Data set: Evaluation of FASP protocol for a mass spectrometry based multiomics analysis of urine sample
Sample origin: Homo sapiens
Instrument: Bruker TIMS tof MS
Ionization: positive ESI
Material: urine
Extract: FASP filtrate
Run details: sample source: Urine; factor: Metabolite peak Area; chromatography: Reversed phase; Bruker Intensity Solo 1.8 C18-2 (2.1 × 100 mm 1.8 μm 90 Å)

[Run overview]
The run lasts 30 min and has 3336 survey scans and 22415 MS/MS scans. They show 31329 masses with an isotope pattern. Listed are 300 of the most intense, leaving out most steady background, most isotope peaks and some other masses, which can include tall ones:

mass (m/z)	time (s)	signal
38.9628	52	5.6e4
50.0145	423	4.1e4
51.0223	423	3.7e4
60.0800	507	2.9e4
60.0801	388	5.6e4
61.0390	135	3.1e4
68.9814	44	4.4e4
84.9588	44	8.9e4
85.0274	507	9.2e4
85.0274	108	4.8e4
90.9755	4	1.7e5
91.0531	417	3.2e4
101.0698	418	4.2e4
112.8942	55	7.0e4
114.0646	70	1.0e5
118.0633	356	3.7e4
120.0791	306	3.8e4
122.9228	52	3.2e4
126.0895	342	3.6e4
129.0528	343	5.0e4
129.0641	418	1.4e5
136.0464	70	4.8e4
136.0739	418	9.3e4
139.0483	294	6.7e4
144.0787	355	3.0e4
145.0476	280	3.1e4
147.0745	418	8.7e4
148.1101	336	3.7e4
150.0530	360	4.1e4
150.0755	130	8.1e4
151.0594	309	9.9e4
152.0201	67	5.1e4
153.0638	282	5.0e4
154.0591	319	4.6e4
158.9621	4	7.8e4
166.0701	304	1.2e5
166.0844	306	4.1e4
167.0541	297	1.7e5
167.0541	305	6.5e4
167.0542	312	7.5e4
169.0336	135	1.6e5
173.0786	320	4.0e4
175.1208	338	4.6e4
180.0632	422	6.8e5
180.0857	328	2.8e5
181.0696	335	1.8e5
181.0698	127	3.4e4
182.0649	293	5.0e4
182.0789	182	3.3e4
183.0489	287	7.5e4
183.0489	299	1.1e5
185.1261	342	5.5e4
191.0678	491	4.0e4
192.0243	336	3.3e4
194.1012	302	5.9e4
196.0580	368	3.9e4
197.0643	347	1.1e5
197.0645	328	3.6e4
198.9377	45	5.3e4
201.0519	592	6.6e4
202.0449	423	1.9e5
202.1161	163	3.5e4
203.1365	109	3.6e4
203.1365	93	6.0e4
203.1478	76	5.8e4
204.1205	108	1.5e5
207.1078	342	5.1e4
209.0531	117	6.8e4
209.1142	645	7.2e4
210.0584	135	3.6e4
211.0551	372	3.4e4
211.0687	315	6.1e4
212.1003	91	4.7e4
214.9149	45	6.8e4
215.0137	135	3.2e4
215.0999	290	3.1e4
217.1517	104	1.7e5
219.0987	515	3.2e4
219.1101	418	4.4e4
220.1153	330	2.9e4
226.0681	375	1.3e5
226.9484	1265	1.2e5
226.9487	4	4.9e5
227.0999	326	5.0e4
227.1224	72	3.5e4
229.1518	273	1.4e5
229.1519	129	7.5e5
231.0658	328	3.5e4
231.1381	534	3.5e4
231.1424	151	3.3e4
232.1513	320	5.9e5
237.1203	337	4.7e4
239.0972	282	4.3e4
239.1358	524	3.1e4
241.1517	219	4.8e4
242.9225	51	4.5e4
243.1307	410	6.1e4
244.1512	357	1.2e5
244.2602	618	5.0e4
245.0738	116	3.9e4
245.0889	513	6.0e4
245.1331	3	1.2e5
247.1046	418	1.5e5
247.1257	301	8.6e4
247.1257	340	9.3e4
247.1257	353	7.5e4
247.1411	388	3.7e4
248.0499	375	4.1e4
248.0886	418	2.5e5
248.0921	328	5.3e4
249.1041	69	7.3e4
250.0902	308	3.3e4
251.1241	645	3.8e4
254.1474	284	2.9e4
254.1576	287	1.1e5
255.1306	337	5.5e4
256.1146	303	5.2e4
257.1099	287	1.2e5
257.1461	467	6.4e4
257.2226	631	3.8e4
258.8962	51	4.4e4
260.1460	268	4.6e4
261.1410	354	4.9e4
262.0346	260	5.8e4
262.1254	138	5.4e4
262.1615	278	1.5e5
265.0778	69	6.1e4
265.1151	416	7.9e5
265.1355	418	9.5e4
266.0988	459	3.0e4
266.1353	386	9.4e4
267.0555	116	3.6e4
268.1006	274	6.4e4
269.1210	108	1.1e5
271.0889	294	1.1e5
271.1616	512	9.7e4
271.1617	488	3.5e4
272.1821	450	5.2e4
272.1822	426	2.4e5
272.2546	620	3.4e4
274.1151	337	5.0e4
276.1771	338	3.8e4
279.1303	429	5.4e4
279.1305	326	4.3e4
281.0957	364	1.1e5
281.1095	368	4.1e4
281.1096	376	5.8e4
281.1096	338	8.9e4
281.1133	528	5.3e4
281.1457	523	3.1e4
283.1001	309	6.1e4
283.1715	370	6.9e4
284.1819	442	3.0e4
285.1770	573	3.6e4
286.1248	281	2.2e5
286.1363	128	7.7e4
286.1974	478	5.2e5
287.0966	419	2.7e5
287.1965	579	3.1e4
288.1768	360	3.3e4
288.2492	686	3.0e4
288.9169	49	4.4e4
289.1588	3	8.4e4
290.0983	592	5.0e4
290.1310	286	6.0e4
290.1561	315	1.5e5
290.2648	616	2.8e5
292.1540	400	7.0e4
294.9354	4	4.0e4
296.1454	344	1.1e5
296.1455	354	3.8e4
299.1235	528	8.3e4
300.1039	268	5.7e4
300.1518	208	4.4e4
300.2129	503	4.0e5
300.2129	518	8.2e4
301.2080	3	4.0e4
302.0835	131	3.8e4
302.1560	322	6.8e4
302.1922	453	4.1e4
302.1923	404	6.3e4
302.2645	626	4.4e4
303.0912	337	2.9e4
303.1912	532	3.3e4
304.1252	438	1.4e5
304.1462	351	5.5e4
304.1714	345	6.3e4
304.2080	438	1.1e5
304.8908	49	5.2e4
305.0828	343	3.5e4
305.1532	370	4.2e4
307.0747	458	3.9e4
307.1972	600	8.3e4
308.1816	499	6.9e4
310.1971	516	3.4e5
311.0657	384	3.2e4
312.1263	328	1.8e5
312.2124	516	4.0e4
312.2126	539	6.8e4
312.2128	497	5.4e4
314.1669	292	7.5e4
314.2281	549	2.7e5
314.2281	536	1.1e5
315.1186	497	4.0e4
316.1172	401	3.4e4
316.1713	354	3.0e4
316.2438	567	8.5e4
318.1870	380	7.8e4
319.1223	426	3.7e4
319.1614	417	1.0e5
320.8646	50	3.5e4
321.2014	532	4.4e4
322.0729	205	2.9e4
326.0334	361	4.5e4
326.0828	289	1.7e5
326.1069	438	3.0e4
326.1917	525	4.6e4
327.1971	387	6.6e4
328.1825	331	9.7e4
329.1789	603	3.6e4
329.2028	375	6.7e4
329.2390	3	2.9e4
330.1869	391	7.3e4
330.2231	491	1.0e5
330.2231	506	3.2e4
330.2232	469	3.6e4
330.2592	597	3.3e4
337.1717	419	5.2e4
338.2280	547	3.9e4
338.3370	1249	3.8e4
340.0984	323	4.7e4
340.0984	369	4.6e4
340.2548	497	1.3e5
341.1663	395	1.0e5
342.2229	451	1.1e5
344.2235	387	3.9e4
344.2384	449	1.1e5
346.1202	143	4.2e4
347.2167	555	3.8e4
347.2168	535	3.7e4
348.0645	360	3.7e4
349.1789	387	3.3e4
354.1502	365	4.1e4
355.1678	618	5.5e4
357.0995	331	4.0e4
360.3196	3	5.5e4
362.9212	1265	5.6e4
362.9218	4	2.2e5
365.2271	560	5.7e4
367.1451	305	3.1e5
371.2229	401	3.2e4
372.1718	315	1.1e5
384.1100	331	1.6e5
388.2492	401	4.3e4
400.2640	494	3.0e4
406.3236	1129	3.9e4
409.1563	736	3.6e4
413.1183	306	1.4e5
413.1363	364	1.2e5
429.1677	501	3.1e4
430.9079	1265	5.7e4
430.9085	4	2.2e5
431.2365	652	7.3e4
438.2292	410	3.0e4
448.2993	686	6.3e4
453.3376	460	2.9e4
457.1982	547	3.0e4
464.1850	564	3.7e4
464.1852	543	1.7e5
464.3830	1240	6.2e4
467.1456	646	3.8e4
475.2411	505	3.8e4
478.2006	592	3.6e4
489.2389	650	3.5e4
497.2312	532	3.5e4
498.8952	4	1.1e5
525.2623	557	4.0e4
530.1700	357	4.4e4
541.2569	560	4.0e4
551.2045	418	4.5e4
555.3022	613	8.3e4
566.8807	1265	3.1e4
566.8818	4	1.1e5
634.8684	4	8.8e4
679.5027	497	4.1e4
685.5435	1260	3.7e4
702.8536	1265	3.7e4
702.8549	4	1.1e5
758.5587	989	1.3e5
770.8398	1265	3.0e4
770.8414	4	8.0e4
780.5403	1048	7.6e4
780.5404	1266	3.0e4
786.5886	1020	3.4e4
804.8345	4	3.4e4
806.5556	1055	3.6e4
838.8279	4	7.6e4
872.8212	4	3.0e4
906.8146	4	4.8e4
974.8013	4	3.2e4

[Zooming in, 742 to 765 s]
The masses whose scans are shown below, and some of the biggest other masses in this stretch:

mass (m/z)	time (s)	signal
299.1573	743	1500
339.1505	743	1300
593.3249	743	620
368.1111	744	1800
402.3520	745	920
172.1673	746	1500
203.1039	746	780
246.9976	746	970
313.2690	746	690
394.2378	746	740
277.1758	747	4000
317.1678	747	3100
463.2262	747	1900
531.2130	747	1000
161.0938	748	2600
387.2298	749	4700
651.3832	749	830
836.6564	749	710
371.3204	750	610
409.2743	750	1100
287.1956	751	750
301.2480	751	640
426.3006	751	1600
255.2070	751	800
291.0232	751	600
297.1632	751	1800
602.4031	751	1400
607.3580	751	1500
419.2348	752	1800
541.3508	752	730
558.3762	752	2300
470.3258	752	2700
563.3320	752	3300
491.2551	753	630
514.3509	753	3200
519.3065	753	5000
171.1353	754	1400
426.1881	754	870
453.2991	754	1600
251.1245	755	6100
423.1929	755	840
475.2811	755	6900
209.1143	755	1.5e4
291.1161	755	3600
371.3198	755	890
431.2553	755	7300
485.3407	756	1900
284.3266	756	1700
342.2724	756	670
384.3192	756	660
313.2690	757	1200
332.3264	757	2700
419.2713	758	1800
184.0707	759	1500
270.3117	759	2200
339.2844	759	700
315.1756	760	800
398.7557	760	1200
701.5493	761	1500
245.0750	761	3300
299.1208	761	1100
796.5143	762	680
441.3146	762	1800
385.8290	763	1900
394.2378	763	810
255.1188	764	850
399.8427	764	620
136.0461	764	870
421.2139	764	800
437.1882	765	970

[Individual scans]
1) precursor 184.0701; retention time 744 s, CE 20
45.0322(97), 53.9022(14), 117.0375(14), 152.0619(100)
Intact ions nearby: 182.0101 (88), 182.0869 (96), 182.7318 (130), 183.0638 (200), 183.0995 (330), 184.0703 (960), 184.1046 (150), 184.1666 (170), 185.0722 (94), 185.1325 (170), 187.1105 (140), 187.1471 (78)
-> Ion formula C5H15NO4P+; adduct and structure open. May be an in-source fragment. Much of the strong signal is not assigned to this ion.

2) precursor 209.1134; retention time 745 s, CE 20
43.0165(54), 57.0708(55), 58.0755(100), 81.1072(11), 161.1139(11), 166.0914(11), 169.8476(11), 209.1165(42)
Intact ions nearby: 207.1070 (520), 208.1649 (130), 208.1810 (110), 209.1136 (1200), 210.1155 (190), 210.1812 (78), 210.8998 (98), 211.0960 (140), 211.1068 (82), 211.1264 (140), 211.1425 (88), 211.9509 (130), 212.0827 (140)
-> Best ion formula, uncertain: C12H17O3+. This scan alone may not settle the call. (p = 0.73).
Peaks: 209.1165 C12H17O3+ precursor; 57.0708 C4H9+ (loss of C8H8O3); 43.0165 C2H3O+ (loss of C10H14O2)

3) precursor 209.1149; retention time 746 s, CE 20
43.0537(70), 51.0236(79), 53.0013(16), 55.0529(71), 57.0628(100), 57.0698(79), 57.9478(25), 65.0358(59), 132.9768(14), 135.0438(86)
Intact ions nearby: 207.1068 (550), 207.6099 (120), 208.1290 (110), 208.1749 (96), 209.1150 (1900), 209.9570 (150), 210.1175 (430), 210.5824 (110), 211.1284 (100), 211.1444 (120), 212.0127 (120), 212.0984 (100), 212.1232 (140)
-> Ion formula C12H17O3+; adduct and structure open. This scan alone may not settle the call. (p = 0.92).
Peaks: 135.0438 C8H7O2+ (loss of C4H10O); 57.0698 C4H9+ (loss of C8H8O3); 55.0529 C4H7+ (loss of C8H10O3); 53.0013 C3HO+ (loss of C9H16O2); 51.0236 C4H3+ (loss of C8H14O3); 43.0537 C3H7+ (loss of C9H10O3)

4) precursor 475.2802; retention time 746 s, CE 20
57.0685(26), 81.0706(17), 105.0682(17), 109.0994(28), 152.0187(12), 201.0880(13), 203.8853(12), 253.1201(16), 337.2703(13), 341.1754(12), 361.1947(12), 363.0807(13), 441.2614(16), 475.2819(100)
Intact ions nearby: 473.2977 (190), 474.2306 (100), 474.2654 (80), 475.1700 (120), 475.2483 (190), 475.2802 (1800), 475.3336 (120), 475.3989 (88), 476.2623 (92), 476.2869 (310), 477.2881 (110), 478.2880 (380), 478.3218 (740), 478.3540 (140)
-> Fragments with one fitting formula: 81.0706 C6H9+, 57.0685 C4H9+. No formula scored well. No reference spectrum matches.

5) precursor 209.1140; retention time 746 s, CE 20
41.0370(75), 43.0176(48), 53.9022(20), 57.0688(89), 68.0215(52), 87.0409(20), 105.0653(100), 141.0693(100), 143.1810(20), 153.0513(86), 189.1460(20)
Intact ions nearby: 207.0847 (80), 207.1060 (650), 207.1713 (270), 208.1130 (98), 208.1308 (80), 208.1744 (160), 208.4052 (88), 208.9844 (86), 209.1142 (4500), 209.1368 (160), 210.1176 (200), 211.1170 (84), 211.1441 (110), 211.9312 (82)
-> Best ion formula, uncertain: C12H17O3+. This scan alone may not settle the call. Much of the strong signal is not assigned to this ion.

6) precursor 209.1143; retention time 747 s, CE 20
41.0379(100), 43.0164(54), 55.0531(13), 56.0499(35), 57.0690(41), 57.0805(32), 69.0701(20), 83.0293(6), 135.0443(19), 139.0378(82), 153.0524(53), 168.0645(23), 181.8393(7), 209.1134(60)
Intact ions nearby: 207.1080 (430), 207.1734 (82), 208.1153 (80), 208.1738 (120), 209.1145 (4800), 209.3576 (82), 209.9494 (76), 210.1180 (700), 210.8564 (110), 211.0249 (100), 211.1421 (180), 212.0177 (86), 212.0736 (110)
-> Precursor loses C4H8 to 153.0524. Fragments with one fitting formula: 69.0701 C5H9+, 57.0690 C4H9+, 56.0499 C3H6N+, 55.0531 C4H7+, 43.0164 C2H3O+, 41.0379 C3H5+. No formula scored well. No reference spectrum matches.

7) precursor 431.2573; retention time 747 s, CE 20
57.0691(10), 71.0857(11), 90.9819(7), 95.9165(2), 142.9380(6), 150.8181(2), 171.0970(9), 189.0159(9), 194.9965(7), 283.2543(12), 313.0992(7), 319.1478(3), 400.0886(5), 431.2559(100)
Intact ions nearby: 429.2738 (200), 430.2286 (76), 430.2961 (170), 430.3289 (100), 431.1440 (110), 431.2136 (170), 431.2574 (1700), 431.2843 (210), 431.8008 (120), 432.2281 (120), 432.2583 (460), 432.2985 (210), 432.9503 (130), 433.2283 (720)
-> Fragments with one fitting formula: 71.0857 C5H11+, 57.0691 C4H9+. No formula scored well. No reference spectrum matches.

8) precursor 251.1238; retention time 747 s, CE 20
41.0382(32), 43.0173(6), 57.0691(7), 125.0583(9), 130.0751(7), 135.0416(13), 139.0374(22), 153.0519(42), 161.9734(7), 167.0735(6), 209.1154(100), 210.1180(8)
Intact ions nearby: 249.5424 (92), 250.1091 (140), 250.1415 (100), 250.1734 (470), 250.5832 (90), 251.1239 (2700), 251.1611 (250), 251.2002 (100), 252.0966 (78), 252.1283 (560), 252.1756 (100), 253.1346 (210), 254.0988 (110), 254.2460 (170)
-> Ion C14H19O4+, likely [M+H]+ of C14H18O4; structure open. (p = 0.75).
Peaks: 209.1154 C12H17O3+ (loss of C2H2O); 153.0519 C8H9O3+ (loss of C6H10O); 139.0374 C7H7O3+ (loss of C7H12O); 135.0416 C8H7O2+ (loss of C6H12O2); 125.0583 C7H9O2+ (loss of C7H10O2); 57.0691 C4H9+ (loss of C10H10O4); 43.0173 C2H3O+; 41.0382 C3H5+

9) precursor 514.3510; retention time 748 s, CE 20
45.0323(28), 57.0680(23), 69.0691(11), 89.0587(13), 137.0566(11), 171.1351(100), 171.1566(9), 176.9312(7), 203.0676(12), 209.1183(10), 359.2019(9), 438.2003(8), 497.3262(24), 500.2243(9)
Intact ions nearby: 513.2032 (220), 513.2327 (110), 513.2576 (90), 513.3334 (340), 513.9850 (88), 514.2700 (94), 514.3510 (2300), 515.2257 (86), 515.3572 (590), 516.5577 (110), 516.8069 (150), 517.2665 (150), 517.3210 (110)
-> Best ion formula, uncertain: C24H52NO10+. This spectrum alone may not be enough to confirm it. (p = 0.57).
Structure candidates for C24H48O10 [M+NH4]+, most likely first: CCCCCCCC(=O)OCCOCCOCCOCCOCCOCCOCCOCCO: 31%; CCCCC(CC)C(=O)OCCOCCOCCOCCOCCOCCOCCOCCO: 3%; something else: 66%
Peaks: 497.3262 C24H49O10+ (loss of NH3); 203.0676 C12H11O3+; 171.1351 C10H19O2+; 89.0587 C4H9O2+; 69.0691 C5H9+; 57.0680 C4H9+; 45.0323 C2H5O+

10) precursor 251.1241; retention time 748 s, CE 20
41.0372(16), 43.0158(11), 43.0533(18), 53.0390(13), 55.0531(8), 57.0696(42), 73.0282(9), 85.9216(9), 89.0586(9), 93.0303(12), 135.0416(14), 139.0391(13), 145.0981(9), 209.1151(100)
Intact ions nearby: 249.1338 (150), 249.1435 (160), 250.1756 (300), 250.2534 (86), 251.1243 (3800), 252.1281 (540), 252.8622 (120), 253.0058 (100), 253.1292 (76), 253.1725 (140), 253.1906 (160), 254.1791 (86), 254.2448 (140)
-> Ion C14H19O4+, likely [M+H]+ of C14H18O4; structure open. This scan alone may not settle the call. (p = 0.74).
Peaks: 209.1151 C12H17O3+ (loss of C2H2O); 139.0391 C7H7O3+ (loss of C7H12O); 135.0416 C8H7O2+ (loss of C6H12O2); 73.0282 C3H5O2+ (loss of C11H14O2); 57.0696 C4H9+ (loss of C10H10O4); 55.0531 C4H7+ (loss of C10H12O4); 53.0390 C4H5+ (loss of C10H14O4); 43.0533 C3H7+; 43.0158 C2H3O+; 41.0372 C3H5+

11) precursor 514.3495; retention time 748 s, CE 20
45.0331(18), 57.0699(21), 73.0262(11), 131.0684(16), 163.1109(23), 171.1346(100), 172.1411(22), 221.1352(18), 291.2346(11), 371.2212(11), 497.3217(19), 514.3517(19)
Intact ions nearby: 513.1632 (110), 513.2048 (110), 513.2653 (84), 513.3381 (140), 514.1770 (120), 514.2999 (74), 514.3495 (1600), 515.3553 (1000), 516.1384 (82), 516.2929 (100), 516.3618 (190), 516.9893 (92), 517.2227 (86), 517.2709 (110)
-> Precursor loses NH3 to 497.3217. Fragments with one fitting formula: 73.0262 C3H5O2+, 57.0699 C4H9+, 45.0331 C2H5O+. No formula scored well. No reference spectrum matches.

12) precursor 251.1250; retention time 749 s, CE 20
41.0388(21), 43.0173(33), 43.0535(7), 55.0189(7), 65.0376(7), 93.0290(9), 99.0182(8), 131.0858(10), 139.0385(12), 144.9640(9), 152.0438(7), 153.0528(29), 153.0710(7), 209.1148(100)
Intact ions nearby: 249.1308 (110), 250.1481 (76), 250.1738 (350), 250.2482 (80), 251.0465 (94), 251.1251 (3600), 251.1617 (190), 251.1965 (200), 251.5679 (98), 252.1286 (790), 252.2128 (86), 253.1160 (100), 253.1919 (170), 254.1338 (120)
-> Ion C14H19O4+, likely [M+H]+ of C14H18O4; structure open. This scan alone may not settle the call. (p = 0.74).
Peaks: 209.1148 C12H17O3+ (loss of C2H2O); 153.0710 C12H9+; 153.0528 C8H9O3+ (loss of C6H10O); 139.0385 C7H7O3+ (loss of C7H12O); 131.0858 C10H11+ (loss of C4H8O4); 65.0376 C5H5+ (loss of C9H14O4); 55.0189 C3H3O+ (loss of C11H16O3); 43.0535 C3H7+; 43.0173 C2H3O+; 41.0388 C3H5+

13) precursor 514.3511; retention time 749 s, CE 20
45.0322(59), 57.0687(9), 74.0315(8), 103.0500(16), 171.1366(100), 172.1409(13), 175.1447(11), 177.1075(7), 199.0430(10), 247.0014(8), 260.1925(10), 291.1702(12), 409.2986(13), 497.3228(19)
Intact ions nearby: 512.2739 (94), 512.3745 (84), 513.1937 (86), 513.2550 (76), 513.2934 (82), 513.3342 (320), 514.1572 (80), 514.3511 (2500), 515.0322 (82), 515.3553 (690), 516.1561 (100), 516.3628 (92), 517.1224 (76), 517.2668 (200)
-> Precursor loses NH3 to 497.3228. Fragments with one fitting formula: 57.0687 C4H9+, 45.0322 C2H5O+. No formula scored well. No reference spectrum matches.

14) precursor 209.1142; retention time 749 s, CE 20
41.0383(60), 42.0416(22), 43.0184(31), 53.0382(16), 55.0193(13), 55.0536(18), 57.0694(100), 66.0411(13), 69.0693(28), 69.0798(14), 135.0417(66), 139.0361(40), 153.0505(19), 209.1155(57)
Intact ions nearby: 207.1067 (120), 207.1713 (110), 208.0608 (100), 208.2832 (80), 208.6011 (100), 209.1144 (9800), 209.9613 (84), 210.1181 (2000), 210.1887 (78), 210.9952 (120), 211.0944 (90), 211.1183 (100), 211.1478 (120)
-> Ion C12H17O3+, likely [M+H]+ of C12H16O3; structure open. (p = 0.70).
Peaks: 209.1155 C12H17O3+ precursor; 135.0417 C8H7O2+ (loss of C4H10O); 69.0693 C5H9+ (loss of C7H8O3); 57.0694 C4H9+ (loss of C8H8O3); 55.0536 C4H7+ (loss of C8H10O3); 55.0193 C3H3O+ (loss of C9H14O2); 53.0382 C4H5+ (loss of C8H12O3); 43.0184 C2H3O+ (loss of C10H14O2); 41.0383 C3H5+ (loss of C9H12O3)

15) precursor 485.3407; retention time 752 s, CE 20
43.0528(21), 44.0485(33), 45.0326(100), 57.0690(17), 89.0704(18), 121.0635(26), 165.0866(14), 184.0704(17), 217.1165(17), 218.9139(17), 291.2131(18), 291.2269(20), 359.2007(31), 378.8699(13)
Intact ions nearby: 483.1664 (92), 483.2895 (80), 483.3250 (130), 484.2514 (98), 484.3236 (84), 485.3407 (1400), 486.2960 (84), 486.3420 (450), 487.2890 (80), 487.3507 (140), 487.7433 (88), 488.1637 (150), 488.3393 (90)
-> Fragments with one fitting formula: 89.0704 C3H9N2O+, 57.0690 C4H9+, 45.0326 C2H5O+, 44.0485 C2H6N+, 43.0528 C3H7+. No formula scored well. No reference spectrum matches.

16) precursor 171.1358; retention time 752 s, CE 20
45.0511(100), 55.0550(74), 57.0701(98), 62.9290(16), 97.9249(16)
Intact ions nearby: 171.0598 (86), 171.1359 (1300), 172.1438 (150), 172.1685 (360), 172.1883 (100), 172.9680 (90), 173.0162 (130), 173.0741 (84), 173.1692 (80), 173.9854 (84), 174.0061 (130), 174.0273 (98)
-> Appears at about the same time as scan 9, whose fragments include this mass, so it may be a piece broken off in the ion source. Going by this scan only: Best ion formula, uncertain: C10H19O2+. (p = 0.60).
Peaks: 57.0701 C4H9+ (loss of C6H10O2); 55.0550 C4H7+ (loss of C6H12O2)

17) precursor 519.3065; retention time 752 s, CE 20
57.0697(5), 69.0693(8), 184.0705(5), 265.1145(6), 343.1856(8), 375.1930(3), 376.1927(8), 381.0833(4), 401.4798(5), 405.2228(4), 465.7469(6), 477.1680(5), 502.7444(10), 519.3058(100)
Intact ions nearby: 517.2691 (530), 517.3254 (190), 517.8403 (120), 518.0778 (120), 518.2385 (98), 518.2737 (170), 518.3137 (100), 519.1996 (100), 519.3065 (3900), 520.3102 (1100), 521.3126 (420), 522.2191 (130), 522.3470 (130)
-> Fragments with one fitting formula: 69.0693 C5H9+, 57.0697 C4H9+. No formula scored well. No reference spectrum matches.

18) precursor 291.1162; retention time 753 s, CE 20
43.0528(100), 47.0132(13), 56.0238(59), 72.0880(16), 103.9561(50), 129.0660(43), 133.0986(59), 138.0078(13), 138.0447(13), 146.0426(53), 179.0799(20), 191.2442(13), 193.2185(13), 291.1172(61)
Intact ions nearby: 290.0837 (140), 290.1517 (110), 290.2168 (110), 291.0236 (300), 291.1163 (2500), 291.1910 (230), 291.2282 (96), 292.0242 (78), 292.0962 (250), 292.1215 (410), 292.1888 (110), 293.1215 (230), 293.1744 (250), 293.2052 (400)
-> Precursor loses C6H10O5 to 129.0660. Fragments with one fitting formula: 43.0528 C3H7+. Tentative formulas, best first: C11H19N2O7+ 0.30. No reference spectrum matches.

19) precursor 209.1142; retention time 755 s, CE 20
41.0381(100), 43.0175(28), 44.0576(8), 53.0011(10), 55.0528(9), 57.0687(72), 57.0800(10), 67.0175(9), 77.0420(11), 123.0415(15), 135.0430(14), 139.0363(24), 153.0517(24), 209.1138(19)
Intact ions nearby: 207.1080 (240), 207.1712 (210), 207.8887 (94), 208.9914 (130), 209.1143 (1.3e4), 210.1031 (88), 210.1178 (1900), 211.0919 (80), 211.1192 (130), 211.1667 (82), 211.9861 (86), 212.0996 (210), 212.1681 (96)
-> Best ion formula, uncertain: C12H17O3+. (p = 0.75).
Peaks: 209.1138 C12H17O3+ precursor; 135.0430 C8H7O2+ (loss of C4H10O); 123.0415 C7H7O2+ (loss of C5H10O); 67.0175 C4H3O+ (loss of C8H14O2); 57.0687 C4H9+ (loss of C8H8O3); 55.0528 C4H7+ (loss of C8H10O3); 53.0011 C3HO+ (loss of C9H16O2); 43.0175 C2H3O+ (loss of C10H14O2); 41.0381 C3H5+ (loss of C9H12O3)

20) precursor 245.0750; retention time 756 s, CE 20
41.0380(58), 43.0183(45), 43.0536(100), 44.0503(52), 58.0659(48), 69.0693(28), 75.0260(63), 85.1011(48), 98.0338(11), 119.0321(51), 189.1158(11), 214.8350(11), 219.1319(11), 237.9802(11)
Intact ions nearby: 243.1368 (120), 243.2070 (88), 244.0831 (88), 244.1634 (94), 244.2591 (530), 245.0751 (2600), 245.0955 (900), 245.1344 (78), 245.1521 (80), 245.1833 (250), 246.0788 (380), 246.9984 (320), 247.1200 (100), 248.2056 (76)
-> Fragments with one fitting formula: 69.0693 C5H9+, 58.0659 C3H8N+, 44.0503 C2H6N+, 43.0536 C3H7+, 43.0183 C2H3O+, 41.0380 C3H5+. No formula scored well. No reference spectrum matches.

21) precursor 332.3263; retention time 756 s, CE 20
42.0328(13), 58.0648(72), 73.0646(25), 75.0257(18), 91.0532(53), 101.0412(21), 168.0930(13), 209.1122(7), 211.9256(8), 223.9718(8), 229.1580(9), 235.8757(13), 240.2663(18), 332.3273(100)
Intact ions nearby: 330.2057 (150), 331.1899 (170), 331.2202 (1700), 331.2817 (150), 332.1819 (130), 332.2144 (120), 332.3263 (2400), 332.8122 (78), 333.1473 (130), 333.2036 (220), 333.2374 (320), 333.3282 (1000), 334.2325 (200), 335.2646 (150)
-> [M]+ of C23H42N; a weak lead is Benzyl-dimethyl-tetradecylammonium, CCCCCCCCCCCCCC[N+](C)(C)Cc1ccccc1 or something close to it. (p = 0.65).
Structure candidates for C23H42N [M]+, most likely first: Benzyl-dimethyl-tetradecylammonium, CCCCCCCCCCCCCC[N+](C)(C)Cc1ccccc1: 43%; something else: 57%
Peaks: 332.3273 C23H42N+ precursor; 240.2663 C16H34N+ (loss of C7H8); 91.0532 C7H7+; 58.0648 C3H8N+; 42.0328 C2H4N+

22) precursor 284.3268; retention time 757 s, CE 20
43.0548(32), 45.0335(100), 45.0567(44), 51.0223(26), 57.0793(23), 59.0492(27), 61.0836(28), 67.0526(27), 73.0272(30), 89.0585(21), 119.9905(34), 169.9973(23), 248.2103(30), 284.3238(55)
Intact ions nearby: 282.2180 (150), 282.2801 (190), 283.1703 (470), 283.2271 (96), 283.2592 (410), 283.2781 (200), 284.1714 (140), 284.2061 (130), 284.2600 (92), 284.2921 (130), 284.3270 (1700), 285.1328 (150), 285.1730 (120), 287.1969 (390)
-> Fragments with one fitting formula: 73.0272 C3H5O2+, 59.0492 C3H7O+, 45.0335 C2H5O+, 43.0548 C3H7+. No formula scored well. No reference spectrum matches.

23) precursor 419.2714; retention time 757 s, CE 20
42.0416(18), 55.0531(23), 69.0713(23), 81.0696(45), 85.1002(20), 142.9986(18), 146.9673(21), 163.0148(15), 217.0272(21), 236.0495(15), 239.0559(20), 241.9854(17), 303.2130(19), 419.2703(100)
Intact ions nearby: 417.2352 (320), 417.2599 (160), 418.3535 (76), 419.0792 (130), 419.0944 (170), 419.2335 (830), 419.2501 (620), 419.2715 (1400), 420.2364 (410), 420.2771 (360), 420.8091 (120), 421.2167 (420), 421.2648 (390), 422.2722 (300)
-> Fragments with one fitting formula: 85.1002 C6H13+, 69.0713 C5H9+, 55.0531 C4H7+. No formula scored well. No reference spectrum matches. The spectrum may be mixed.

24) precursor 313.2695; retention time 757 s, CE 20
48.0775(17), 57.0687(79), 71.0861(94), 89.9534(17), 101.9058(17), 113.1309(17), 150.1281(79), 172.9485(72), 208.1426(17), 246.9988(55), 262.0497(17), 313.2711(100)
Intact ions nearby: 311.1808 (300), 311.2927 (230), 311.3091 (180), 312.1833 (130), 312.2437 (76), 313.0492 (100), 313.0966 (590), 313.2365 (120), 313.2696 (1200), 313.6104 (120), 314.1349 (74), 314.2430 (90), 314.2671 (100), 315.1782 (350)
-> Fragments with one fitting formula: 113.1309 C8H17+, 71.0861 C5H11+, 57.0687 C4H9+. No formula scored well. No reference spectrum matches.

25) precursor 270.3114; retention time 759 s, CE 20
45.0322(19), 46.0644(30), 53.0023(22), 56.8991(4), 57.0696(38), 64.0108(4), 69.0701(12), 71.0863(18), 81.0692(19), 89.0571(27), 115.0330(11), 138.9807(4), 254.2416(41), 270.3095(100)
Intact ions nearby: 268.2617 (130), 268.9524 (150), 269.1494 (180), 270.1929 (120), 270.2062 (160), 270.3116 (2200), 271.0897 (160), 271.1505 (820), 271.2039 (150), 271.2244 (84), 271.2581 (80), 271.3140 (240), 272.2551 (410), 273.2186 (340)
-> Fragments with one fitting formula: 69.0701 C5H9+, 57.0696 C4H9+, 46.0644 C2H8N+, 45.0322 C2H5O+. No formula scored well. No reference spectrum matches.

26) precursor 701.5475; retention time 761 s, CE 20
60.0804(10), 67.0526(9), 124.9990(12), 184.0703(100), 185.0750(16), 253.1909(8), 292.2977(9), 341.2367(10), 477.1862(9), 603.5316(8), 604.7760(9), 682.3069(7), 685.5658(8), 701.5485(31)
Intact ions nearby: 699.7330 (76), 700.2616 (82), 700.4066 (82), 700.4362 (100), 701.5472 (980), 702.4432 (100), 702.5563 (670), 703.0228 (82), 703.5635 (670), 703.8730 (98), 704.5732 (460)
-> Likely the lipid SM 34:2;O2 (C39H77N2O6P, [M+H]+). This scan alone may not settle the call. (p = 0.83).
Peaks: 701.5485 C39H78N2O6P+ precursor; 292.2977 C20H38N+; 184.0703 C5H15NO4P+; 67.0526 C5H7+; 60.0804 C3H10N+

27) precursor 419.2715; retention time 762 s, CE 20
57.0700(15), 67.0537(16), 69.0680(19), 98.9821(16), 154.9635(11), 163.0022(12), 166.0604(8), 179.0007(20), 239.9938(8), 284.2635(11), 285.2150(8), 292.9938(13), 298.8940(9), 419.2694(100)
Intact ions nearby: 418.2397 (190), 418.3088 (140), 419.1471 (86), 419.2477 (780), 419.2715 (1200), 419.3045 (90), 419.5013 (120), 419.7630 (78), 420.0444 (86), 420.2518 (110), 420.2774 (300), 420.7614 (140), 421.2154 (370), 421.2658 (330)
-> Fragments with one fitting formula: 69.0680 C5H9+, 57.0700 C4H9+. No formula scored well. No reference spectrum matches. The spectrum may be mixed.

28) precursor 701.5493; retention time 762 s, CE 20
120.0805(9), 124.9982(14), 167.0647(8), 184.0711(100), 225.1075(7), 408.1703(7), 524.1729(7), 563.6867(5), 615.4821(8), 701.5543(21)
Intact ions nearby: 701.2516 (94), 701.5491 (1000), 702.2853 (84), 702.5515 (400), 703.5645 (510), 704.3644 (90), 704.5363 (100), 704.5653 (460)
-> Tentatively the lipid SM 34:2;O2 (C39H77N2O6P, [M+H]+). (p = 0.58).
Peaks: 701.5543 C39H78N2O6P+ precursor; 184.0711 C5H15NO4P+; 120.0805 C8H10N+

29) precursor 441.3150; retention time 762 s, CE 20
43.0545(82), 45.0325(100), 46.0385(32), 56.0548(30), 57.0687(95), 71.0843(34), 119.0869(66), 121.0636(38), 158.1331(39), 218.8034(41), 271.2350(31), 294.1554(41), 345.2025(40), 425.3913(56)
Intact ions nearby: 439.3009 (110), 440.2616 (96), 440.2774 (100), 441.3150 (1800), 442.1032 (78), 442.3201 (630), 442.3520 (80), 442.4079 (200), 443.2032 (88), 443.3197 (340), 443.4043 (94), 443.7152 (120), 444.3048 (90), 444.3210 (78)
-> Fragments with one fitting formula: 71.0843 C5H11+, 57.0687 C4H9+, 45.0325 C2H5O+, 43.0545 C3H7+. No formula scored well. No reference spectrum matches.

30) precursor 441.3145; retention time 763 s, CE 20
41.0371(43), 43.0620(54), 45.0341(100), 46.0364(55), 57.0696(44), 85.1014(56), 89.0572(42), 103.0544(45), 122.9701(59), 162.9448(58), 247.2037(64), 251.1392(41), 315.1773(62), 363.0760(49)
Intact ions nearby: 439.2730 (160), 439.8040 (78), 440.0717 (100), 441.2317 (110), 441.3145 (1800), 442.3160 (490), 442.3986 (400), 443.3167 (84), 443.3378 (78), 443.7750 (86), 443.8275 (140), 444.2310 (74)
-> Fragments with one fitting formula: 85.1014 C6H13+, 57.0696 C4H9+, 45.0341 C2H5O+, 41.0371 C3H5+. No formula scored well. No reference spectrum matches.

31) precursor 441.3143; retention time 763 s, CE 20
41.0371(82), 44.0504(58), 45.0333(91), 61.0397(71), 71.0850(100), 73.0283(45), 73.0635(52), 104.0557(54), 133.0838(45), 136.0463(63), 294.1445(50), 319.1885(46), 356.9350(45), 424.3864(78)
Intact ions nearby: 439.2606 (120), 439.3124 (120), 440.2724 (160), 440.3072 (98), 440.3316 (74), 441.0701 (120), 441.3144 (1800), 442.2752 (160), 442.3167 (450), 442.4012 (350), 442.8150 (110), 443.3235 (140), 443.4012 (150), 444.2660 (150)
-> Fragments with one fitting formula: 73.0283 C3H5O2+, 71.0850 C5H11+, 45.0333 C2H5O+, 44.0504 C2H6N+, 41.0371 C3H5+. No formula scored well. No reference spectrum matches.

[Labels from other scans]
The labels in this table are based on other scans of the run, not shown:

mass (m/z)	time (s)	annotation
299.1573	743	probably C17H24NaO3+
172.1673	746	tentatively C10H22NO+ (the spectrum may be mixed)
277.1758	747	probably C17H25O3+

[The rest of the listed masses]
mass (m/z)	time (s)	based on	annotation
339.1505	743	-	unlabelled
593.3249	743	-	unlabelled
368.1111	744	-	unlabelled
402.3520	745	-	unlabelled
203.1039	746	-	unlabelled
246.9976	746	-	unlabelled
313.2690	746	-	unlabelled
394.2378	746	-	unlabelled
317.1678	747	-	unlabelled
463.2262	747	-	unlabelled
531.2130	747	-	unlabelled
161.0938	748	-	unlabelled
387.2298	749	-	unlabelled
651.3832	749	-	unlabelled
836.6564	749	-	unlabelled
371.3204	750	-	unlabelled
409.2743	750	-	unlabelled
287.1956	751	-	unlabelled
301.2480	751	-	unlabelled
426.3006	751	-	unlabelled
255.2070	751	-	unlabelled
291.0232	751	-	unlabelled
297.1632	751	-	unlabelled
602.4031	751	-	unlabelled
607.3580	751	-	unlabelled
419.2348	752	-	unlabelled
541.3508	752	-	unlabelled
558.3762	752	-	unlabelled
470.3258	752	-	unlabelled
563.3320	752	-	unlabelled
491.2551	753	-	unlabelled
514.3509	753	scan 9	tentatively C24H52NO10+
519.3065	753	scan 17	unlabelled
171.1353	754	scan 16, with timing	C10H19O2+, probably an in-source fragment of the molecule that gives 514.3509 (tentatively C24H52NO10+)
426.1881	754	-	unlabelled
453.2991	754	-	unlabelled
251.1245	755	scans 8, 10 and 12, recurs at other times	probably C14H18O4 [M+H]+ (perhaps background, or a peak's tail)
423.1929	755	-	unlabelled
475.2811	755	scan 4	unlabelled
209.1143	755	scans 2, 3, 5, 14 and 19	probably C12H16O3 [M+H]+
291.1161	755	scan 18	unlabelled
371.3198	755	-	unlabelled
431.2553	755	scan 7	unlabelled
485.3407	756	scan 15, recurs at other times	unlabelled (perhaps background, or a peak's tail)
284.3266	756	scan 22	unlabelled
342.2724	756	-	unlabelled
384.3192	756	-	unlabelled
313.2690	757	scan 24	unlabelled
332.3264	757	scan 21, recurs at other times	tentatively Benzyl-dimethyl-tetradecylammonium or an isomer, C23H42N [M]+, usually a lab contaminant (perhaps background, or a peak's tail)
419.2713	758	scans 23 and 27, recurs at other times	unlabelled (perhaps background, or a peak's tail)
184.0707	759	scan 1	probably C5H15NO4P+ (the spectrum may be mixed)
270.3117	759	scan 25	unlabelled
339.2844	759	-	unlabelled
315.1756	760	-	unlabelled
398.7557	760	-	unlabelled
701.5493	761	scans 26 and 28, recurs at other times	likely SM 34:2;O2, C39H77N2O6P [M+H]+ (perhaps background, or a peak's tail)
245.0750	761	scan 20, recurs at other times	unlabelled (perhaps background, or a peak's tail)
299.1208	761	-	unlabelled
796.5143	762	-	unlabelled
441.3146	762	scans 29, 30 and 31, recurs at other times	unlabelled (perhaps background, or a peak's tail)
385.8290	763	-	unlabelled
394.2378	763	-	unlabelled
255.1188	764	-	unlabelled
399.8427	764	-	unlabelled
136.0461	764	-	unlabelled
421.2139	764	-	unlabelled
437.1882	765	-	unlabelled